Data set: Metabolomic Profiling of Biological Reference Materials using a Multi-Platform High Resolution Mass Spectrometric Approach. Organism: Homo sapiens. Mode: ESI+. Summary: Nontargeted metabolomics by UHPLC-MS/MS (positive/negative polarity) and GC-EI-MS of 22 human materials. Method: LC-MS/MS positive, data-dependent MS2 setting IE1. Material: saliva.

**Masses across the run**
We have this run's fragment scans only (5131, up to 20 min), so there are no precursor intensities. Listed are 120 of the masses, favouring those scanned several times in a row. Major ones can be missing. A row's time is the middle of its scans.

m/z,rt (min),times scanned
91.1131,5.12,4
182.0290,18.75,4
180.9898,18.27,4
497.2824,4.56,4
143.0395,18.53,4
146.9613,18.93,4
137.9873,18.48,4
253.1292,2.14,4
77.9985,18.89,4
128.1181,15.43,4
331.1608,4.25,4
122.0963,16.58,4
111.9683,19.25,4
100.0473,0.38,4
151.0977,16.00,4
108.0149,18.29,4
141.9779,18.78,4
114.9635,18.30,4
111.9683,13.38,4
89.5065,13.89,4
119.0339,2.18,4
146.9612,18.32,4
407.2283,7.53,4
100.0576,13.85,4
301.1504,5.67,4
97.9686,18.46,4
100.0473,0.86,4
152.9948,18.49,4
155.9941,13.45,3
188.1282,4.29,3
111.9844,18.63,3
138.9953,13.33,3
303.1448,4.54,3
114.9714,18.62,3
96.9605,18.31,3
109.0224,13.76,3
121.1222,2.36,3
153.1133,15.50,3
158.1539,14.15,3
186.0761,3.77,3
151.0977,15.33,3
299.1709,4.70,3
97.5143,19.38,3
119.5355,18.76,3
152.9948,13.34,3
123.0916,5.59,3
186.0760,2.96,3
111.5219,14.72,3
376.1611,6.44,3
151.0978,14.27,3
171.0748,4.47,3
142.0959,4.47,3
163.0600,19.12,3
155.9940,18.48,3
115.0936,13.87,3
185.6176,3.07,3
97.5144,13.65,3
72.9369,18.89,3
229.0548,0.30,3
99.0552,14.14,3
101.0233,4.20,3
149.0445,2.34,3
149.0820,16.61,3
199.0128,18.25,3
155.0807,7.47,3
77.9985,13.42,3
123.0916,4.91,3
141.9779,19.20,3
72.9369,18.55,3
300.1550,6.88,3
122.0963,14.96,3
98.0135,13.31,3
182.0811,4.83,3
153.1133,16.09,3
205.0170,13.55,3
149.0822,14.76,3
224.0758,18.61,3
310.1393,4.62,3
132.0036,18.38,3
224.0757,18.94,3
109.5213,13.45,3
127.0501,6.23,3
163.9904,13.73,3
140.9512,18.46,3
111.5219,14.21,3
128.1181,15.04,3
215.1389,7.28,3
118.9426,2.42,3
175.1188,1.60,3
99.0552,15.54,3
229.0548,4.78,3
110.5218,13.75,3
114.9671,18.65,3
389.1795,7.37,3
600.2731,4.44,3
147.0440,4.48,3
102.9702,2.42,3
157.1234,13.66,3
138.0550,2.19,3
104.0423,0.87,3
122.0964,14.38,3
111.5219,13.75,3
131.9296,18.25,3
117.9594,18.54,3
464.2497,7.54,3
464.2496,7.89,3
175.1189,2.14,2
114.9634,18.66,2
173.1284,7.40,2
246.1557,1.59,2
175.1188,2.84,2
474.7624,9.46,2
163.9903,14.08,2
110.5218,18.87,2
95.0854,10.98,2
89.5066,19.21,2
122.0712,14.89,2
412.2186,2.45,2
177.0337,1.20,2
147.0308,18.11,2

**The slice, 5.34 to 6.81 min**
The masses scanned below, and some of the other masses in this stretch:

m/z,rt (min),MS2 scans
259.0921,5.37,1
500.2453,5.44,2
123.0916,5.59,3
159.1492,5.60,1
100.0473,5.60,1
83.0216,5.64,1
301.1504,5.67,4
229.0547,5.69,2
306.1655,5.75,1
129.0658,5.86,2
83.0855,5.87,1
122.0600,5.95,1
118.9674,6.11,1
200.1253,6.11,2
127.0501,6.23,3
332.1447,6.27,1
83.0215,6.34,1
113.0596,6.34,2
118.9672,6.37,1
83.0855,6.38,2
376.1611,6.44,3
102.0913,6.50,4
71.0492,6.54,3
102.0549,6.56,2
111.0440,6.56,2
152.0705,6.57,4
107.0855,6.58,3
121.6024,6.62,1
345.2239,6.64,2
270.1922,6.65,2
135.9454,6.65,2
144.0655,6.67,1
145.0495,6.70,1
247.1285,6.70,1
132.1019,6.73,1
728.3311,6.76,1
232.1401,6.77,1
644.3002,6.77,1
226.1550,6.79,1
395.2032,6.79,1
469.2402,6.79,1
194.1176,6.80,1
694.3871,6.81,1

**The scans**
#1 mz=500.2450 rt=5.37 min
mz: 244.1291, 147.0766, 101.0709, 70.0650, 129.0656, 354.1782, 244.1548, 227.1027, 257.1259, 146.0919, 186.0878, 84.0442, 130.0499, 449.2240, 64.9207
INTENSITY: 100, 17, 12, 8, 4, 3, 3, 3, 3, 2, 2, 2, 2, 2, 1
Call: Likely formula C20H33N7O8 ([M+H]+, ion C20H34N7O8+). Estimated probability 1.00. Likely class: Polypeptides.
Fragment ions: m/z 244.1291 C10H18N3O4+; m/z 147.0766 C5H11N2O3+; m/z 101.0709 C4H9N2O+; m/z 70.0650 C4H8N+
Possible structures for C20H33N7O8 [M+H]+ (probability): NC(=O)CCC(N)C(=O)NC(CCC(N)=O)C(=O)N1CCCC1C(=O)NC(CCC(N)=O)C(=O)O (in silico) 15%; not listed 85%

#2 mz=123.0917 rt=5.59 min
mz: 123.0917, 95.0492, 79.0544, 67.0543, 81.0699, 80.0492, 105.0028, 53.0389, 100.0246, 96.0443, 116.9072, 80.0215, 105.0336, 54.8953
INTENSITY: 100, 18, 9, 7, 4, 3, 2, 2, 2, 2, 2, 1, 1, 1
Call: Likely formula C7H10N2 ([M+H]+, ion C7H11N2+). Estimated probability 0.74.
Fragment ions: m/z 123.0917 C7H11N2+ precursor; m/z 81.0699 C6H9+ loss of CH2N2; m/z 80.0492 C5H6N+ loss of C2H5N; m/z 79.0544 C6H7+ loss of CH4N2; m/z 67.0543 C5H7+ loss of C2H4N2; m/z 53.0389 C4H5+ loss of C3H6N2

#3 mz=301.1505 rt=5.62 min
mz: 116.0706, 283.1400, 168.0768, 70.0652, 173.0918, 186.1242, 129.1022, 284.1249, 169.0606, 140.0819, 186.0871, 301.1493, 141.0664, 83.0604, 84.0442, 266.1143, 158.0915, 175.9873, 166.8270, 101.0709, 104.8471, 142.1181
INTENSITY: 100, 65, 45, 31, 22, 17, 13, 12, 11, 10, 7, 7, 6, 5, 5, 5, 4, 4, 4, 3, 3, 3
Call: Likely formula C12H20N4O5 ([M+H]+, ion C12H21N4O5+). Estimated probability 1.00. Likely class: Polypeptides.
Fragment ions: m/z 301.1493 C12H21N4O5+ precursor; m/z 284.1249 C12H18N3O5+ loss of NH3; m/z 283.1400 C12H19N4O4+ loss of H2O; m/z 266.1143 C12H16N3O4+ loss of H2O + NH3; m/z 186.1242 C8H16N3O2+; m/z 186.0871 C7H12N3O3+; m/z 173.0918 C7H13N2O3+; m/z 169.0606 C7H9N2O3+; m/z 168.0768 C7H10N3O2+; m/z 158.0915 C6H12N3O2+; m/z 141.0664 C6H9N2O2+; m/z 140.0819 C6H10N3O+; m/z 129.1022 C6H13N2O+; m/z 116.0706 C5H10NO2+; m/z 84.0442 C4H6NO+; m/z 83.0604 C4H7N2+; m/z 70.0652 C4H8N+
Possible structures for C12H20N4O5 [M+H]+ (probability): Gln-Gly-Pro, NC(=O)CCC(N)C(=O)NCC(=O)N1CCCC1C(=O)O 56%; not listed 44%

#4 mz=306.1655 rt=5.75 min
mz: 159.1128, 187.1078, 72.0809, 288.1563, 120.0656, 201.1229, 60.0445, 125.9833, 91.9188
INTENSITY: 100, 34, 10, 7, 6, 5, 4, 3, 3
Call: Likely formula C12H23N3O6 ([M+H]+, ion C12H24N3O6+). Estimated probability 0.99.
Fragment ions: m/z 288.1563 C12H22N3O5+ loss of H2O; m/z 201.1229 C9H17N2O3+; m/z 187.1078 C8H15N2O3+; m/z 159.1128 C7H15N2O2+; m/z 120.0656 C4H10NO3+; m/z 72.0809 C4H10N+
Possible structures for C12H23N3O6 [M+H]+ (probability): Ser-Val-Thr, CC(C)C(NC(=O)C(N)CO)C(=O)NC(C(=O)O)C(C)O 25%; not listed 75%

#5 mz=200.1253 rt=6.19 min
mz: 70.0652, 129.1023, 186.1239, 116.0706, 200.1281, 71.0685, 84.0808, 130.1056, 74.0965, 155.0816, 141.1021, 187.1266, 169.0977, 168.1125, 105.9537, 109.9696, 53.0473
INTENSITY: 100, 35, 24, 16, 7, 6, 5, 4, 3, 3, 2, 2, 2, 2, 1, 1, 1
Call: Likely formula C10H17NO3 ([M+H]+, ion C10H18NO3+). Estimated probability 0.70.
Fragment ions: m/z 200.1281 C10H18NO3+ precursor; m/z 116.0706 C5H10NO2+ loss of C5H8O; m/z 84.0808 C5H10N+; m/z 70.0652 C4H8N+

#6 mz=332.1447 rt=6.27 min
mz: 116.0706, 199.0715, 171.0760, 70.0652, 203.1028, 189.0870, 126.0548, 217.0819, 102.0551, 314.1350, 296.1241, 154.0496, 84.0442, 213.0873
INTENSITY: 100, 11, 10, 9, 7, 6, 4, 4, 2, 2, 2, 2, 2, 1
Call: [M+H]+ of C13H21N3O7; a weak lead is Glu-Ser-Pro, NC(CCC(=O)O)C(=O)NC(CO)C(=O)N1CCCC1C(=O)O or something close to it. Estimated probability 0.53.
Fragment ions: m/z 203.1028 C8H15N2O4+; m/z 199.0715 C8H11N2O4+; m/z 189.0870 C7H13N2O4+; m/z 171.0760 C7H11N2O3+; m/z 116.0706 C5H10NO2+; m/z 70.0652 C4H8N+

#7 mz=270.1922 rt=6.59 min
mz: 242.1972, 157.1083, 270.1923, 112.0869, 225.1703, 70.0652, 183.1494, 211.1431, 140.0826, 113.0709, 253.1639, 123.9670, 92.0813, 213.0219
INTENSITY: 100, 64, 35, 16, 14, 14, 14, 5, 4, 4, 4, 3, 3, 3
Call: Ion formula probably C12H24N5O2+. Estimated probability 0.83.
Fragment ions: m/z 270.1923 C12H24N5O2+ precursor; m/z 242.1972 C11H24N5O+ loss of CO; m/z 225.1703 C11H21N4O+ loss of CH3NO; m/z 183.1494 C10H19N2O+ loss of C2H5N3O; m/z 157.1083 C6H13N4O+; m/z 140.0826 C6H10N3O+; m/z 112.0869 C5H10N3+; m/z 70.0652 C4H8N+

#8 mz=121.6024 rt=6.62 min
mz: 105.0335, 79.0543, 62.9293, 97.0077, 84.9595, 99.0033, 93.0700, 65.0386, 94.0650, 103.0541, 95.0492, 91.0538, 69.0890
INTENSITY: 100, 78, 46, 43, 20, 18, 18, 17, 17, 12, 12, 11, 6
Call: No confident formula. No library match.

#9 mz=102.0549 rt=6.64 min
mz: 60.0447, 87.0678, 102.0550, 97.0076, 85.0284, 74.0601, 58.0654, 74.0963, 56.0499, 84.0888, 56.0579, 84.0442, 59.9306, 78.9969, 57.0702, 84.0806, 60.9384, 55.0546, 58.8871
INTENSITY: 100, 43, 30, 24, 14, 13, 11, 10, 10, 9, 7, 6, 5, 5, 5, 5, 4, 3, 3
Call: Composition C4H8NO2+; not identified further. Estimated probability 1.00.
Fragment ions: m/z 102.0550 C4H8NO2+ precursor; m/z 85.0284 C4H5O2+ loss of NH3; m/z 84.0442 C4H6NO+ loss of H2O; m/z 74.0601 C3H8NO+ loss of CO; m/z 60.0447 C2H6NO+ loss of C2H2O; m/z 58.0654 C3H8N+ loss of CO2; m/z 56.0499 C3H6N+ loss of CH2O2

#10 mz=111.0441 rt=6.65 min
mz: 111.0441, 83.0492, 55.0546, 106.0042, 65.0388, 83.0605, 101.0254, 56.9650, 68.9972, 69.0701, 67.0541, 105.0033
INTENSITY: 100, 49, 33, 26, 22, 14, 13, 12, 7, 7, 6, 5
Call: Composition C6H7O2+; not identified further. Estimated probability 1.00.
Fragment ions: m/z 111.0441 C6H7O2+ precursor; m/z 83.0492 C5H7O+ loss of CO; m/z 68.9972 C3HO2+ loss of C3H6; m/z 67.0541 C5H7+ loss of CO2; m/z 65.0388 C5H5+ loss of CH2O2; m/z 55.0546 C4H7+ loss of C2O2
Possible structures for C6H6O2 [M+H]+ (probability): Resorcinol, Oc1cccc(O)c1 33%; Hydroquinone, Oc1ccc(O)cc1 5%; not listed 62%

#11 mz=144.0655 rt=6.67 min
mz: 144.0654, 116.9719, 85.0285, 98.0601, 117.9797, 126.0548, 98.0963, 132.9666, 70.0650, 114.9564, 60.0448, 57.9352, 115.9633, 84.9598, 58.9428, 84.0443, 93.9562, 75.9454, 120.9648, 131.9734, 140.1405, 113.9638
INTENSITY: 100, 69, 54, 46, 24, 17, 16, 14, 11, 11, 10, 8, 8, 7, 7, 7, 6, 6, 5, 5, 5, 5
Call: Composition C6H10NO3+; not identified further.

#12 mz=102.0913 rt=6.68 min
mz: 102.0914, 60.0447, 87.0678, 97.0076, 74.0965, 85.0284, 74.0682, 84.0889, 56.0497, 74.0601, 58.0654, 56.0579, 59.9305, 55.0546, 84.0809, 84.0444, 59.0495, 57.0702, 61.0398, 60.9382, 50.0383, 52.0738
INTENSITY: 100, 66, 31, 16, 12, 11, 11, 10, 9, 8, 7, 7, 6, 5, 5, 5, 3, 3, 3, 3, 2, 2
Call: Composition C5H12NO+; not identified further. Estimated probability 1.00.
Fragment ions: m/z 102.0914 C5H12NO+ precursor; m/z 84.0809 C5H10N+ loss of H2O; m/z 74.0965 C4H12N+ loss of CO; m/z 74.0601 C3H8NO+ loss of C2H4; m/z 60.0447 C2H6NO+ loss of C3H6; m/z 59.0495 C3H7O+ loss of C2H5N; m/z 58.0654 C3H8N+ loss of C2H4O; m/z 57.0702 C4H9+ loss of CH3NO; m/z 56.0497 C3H6N+ loss of C2H6O; m/z 55.0546 C4H7+ loss of CH5NO

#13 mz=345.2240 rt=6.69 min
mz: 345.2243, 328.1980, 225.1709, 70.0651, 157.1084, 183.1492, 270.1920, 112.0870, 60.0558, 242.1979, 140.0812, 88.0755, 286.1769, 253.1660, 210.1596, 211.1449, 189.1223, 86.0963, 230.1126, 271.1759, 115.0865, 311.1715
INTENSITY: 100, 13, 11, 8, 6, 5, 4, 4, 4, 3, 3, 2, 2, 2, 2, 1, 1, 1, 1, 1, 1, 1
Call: [M+H]+ of C14H28N6O4; a weak lead is Arg-Leu-Gly, CC(C)CC(NC(=O)C(N)CCCN=C(N)N)C(=O)NCC(=O)O or something close to it. Estimated probability 0.51.
Fragment ions: m/z 345.2243 C14H29N6O4+ precursor; m/z 328.1980 C14H26N5O4+ loss of NH3; m/z 286.1769 C13H24N3O4+ loss of CH5N3; m/z 271.1759 C12H23N4O3+ loss of C2H6N2O; m/z 270.1920 C12H24N5O2+ loss of C2H5NO2; m/z 253.1660 C12H21N4O2+ loss of C2H8N2O2; m/z 242.1979 C11H24N5O+; m/z 230.1126 C9H16N3O4+; m/z 225.1709 C11H21N4O+; m/z 211.1449 C11H19N2O2+; m/z 210.1596 C11H20N3O+; m/z 183.1492 C10H19N2O+; m/z 157.1084 C6H13N4O+; m/z 140.0812 C6H10N3O+; m/z 115.0865 C5H11N2O+; m/z 112.0870 C5H10N3+; m/z 88.0755 C4H10NO+; m/z 86.0963 C5H12N+; m/z 70.0651 C4H8N+
Possible structures for C14H28N6O4 [M+H]+ (probability): Arg-Leu-Gly, CC(C)CC(NC(=O)C(N)CCCN=C(N)N)C(=O)NCC(=O)O 19%; Arg-Ile-Gly, CCC(C)C(NC(=O)C(N)CCCN=C(N)N)C(=O)NCC(=O)O 8%; not listed 73%

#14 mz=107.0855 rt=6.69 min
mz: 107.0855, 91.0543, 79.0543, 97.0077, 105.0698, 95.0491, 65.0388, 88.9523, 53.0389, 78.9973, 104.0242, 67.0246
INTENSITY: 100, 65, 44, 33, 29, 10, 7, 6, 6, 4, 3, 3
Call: Composition C8H11+; not identified further. Estimated probability 1.00.
Fragment ions: m/z 107.0855 C8H11+ precursor; m/z 91.0543 C7H7+ loss of CH4; m/z 79.0543 C6H7+ loss of C2H4; m/z 65.0388 C5H5+ loss of C3H6; m/z 53.0389 C4H5+ loss of C4H6
Possible structures for C8H12O [M+H-H2O]+ (probability): 2,5-dimethylcyclohexa-2,4-dien-1-ol, CC1=CC=C(C)C(O)C1 7%; 1,5-dimethylcyclohexa-2,4-dien-1-ol, CC1=CC=CC(C)(O)C1 6%; 1,4-dimethylcyclohexa-2,4-dien-1-ol, CC1=CCC(C)(O)C=C1 5%; not listed 82%

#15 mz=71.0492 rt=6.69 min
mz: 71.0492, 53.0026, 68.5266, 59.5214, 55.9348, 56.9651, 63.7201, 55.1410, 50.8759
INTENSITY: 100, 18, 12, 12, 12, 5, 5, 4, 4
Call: Ion formula probably C4H7O+. A better scan would help confirm this.

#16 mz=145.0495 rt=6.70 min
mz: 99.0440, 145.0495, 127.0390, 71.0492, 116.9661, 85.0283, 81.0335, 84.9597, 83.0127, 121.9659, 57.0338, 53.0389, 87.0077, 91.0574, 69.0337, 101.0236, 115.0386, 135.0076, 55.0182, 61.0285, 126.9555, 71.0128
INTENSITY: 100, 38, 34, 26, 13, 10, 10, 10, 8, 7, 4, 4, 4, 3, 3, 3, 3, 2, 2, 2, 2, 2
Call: Composition C6H9O4+; not identified further. Estimated probability 1.00.
Fragment ions: m/z 145.0495 C6H9O4+ precursor; m/z 127.0390 C6H7O3+ loss of H2O; m/z 99.0440 C5H7O2+ loss of CH2O2; m/z 87.0077 C3H3O3+ loss of C3H6O; m/z 85.0283 C4H5O2+ loss of C2H4O2; m/z 83.0127 C4H3O2+ loss of C2H6O2; m/z 81.0335 C5H5O+ loss of CH2O2 + H2O; m/z 71.0492 C4H7O+ loss of C2H2O3; m/z 57.0338 C3H5O+ loss of C3H4O3; m/z 53.0389 C4H5+ loss of C2H4O4

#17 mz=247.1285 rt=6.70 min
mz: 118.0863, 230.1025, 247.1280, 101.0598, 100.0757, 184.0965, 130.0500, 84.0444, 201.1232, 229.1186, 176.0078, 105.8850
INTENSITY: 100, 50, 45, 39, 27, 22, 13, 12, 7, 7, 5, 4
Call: [M+H]+ of C10H18N2O5; best candidate, uncertain: gamma-glutamylvaline, CC(C)C(NC(=O)CCC(N)C(=O)O)C(=O)O. Estimated probability 0.69. Likely class: Carboxylic acids and derivatives.
Fragment ions: m/z 247.1280 C10H19N2O5+ precursor; m/z 230.1025 C10H16NO5+ loss of NH3; m/z 229.1186 C10H17N2O4+ loss of H2O; m/z 201.1232 C9H17N2O3+ loss of CH2O2; m/z 184.0965 C9H14NO3+ loss of CH5NO2; m/z 130.0500 C5H8NO3+; m/z 118.0863 C5H12NO2+; m/z 101.0598 C5H9O2+; m/z 100.0757 C5H10NO+; m/z 84.0444 C4H6NO+
Possible structures for C10H18N2O5 [M+H]+ (probability): gamma-glutamylvaline, CC(C)C(NC(=O)CCC(N)C(=O)O)C(=O)O 69%; 2-amino-5-[[(1S)-1-carboxybutyl]amino]-5-oxopentanoic acid, CCCC(NC(=O)CCC(N)C(=O)O)C(=O)O 8%; not listed 23%

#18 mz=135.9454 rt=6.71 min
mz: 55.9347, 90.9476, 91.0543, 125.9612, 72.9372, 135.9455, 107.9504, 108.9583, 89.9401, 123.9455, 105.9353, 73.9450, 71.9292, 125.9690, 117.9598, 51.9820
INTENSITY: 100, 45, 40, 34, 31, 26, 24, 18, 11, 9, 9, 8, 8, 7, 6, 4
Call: Likely inorganic or metal-containing ion. Estimated probability 0.80.

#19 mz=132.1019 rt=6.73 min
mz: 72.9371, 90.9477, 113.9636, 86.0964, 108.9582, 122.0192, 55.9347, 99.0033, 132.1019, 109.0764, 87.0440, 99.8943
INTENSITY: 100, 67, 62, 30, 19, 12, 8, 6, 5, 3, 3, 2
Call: Composition C6H14NO2+; not identified further. Much of the strong signal is not assigned to this ion.

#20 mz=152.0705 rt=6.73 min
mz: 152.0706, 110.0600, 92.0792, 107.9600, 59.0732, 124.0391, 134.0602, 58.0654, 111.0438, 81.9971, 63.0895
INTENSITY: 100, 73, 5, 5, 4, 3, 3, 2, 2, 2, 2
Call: Composition C8H10NO2+; not identified further. Estimated probability 1.00.
Fragment ions: m/z 152.0706 C8H10NO2+ precursor; m/z 134.0602 C8H8NO+ loss of H2O; m/z 124.0391 C6H6NO2+ loss of C2H4; m/z 110.0600 C6H8NO+ loss of C2H2O

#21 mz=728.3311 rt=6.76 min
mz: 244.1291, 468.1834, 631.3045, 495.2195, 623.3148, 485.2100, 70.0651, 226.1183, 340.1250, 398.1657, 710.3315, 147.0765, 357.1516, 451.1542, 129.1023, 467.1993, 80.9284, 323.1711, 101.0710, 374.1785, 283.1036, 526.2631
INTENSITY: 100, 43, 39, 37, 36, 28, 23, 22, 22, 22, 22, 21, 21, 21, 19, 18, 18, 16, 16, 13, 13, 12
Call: Fragments with one fitting formula: 147.0765 C5H11N2O3+, 129.1023 C6H13N2O+, 101.0710 C4H9N2O+, 70.0651 C4H8N+. No confident formula. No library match.

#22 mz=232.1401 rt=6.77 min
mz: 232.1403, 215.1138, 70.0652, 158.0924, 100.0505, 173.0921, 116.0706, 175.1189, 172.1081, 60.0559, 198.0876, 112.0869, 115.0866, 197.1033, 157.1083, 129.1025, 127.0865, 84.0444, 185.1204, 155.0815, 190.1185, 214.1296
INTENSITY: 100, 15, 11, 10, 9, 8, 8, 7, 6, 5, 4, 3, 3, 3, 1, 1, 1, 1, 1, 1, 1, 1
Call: Composition C8H18N5O3+; not identified further. Estimated probability 1.00. Likely class: Carboxylic acids and derivatives.
Fragment ions: m/z 232.1403 C8H18N5O3+ precursor; m/z 215.1138 C8H15N4O3+ loss of NH3; m/z 214.1296 C8H16N5O2+ loss of H2O; m/z 197.1033 C8H13N4O2+ loss of H2O + NH3; m/z 190.1185 C7H16N3O3+ loss of CH2N2; m/z 175.1189 C6H15N4O2+ loss of C2H3NO; m/z 173.0921 C7H13N2O3+ loss of CH5N3; m/z 172.1081 C7H14N3O2+ loss of CH4N2O; m/z 158.0924 C6H12N3O2+ loss of C2H6N2O; m/z 157.1083 C6H13N4O+ loss of C2H5NO2; m/z 155.0815 C7H11N2O2+ loss of CH7N3O; m/z 129.1025 C6H13N2O+; m/z 127.0865 C6H11N2O+; m/z 116.0706 C5H10NO2+; m/z 115.0866 C5H11N2O+; m/z 112.0869 C5H10N3+; m/z 100.0505 C3H6N3O+; m/z 84.0444 C4H6NO+; m/z 70.0652 C4H8N+

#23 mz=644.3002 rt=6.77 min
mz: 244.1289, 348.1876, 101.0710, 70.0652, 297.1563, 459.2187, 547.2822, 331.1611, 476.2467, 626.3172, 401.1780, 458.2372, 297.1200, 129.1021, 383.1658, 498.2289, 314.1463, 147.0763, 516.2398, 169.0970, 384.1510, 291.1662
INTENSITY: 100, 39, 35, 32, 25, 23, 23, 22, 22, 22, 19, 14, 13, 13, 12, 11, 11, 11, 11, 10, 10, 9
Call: Fragments with one fitting formula: 169.0970 C8H13N2O2+, 147.0763 C5H11N2O3+, 129.1021 C6H13N2O+, 101.0710 C4H9N2O+, 70.0652 C4H8N+. No confident formula. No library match.

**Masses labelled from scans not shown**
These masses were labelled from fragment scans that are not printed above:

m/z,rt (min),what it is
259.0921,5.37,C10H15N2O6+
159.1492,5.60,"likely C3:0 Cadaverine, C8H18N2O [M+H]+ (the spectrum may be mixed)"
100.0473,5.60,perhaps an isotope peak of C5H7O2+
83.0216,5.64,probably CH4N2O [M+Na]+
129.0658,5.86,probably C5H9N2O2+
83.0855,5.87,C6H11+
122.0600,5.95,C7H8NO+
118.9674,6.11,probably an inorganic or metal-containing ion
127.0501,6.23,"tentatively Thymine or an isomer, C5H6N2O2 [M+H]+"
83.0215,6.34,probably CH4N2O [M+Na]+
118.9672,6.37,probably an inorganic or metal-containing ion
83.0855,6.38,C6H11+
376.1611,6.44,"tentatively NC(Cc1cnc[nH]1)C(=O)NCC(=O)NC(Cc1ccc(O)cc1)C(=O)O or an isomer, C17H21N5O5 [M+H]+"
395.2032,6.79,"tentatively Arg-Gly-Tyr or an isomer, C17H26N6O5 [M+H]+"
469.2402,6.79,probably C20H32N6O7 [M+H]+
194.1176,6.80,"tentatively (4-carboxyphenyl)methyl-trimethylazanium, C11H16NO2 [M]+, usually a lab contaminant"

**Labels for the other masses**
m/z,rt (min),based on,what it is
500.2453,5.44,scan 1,probably C20H33N7O8 [M+H]+
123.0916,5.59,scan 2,probably C7H10N2 [M+H]+
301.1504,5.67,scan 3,probably C12H20N4O5 [M+H]+
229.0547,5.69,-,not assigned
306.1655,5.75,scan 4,probably C12H23N3O6 [M+H]+
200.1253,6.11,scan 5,probably C10H17NO3 [M+H]+
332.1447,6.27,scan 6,"tentatively Glu-Ser-Pro or an isomer, C13H21N3O7 [M+H]+"
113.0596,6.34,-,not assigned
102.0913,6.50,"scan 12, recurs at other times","C5H12NO+ (perhaps background, or a peak's tail)"
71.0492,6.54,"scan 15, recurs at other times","tentatively C4H7O+ (perhaps background, or a peak's tail)"
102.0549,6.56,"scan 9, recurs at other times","C4H8NO2+ (perhaps background, or a peak's tail)"
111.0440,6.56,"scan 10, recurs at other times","C6H7O2+ (perhaps background, or a peak's tail)"
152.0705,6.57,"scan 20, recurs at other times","C8H10NO2+ (perhaps background, or a peak's tail)"
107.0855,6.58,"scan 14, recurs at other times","C8H11+ (perhaps background, or a peak's tail)"
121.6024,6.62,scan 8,not assigned
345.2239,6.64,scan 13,"tentatively Arg-Leu-Gly or an isomer, C14H28N6O4 [M+H]+"
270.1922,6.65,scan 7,tentatively C12H24N5O2+
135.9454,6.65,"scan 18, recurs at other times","probably an inorganic or metal-containing ion (perhaps background, or a peak's tail)"
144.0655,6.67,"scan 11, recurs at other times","probably C6H10NO3+ (perhaps background, or a peak's tail)"
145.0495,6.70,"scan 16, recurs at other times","C6H9O4+ (perhaps background, or a peak's tail)"
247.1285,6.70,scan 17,"tentatively gamma-glutamylvaline, C10H18N2O5 [M+H]+"
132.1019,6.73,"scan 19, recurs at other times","probably C6H14NO2+ (the spectrum may be mixed) (perhaps background, or a peak's tail)"
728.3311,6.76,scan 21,not assigned
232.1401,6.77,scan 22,C8H18N5O3+
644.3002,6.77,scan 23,not assigned
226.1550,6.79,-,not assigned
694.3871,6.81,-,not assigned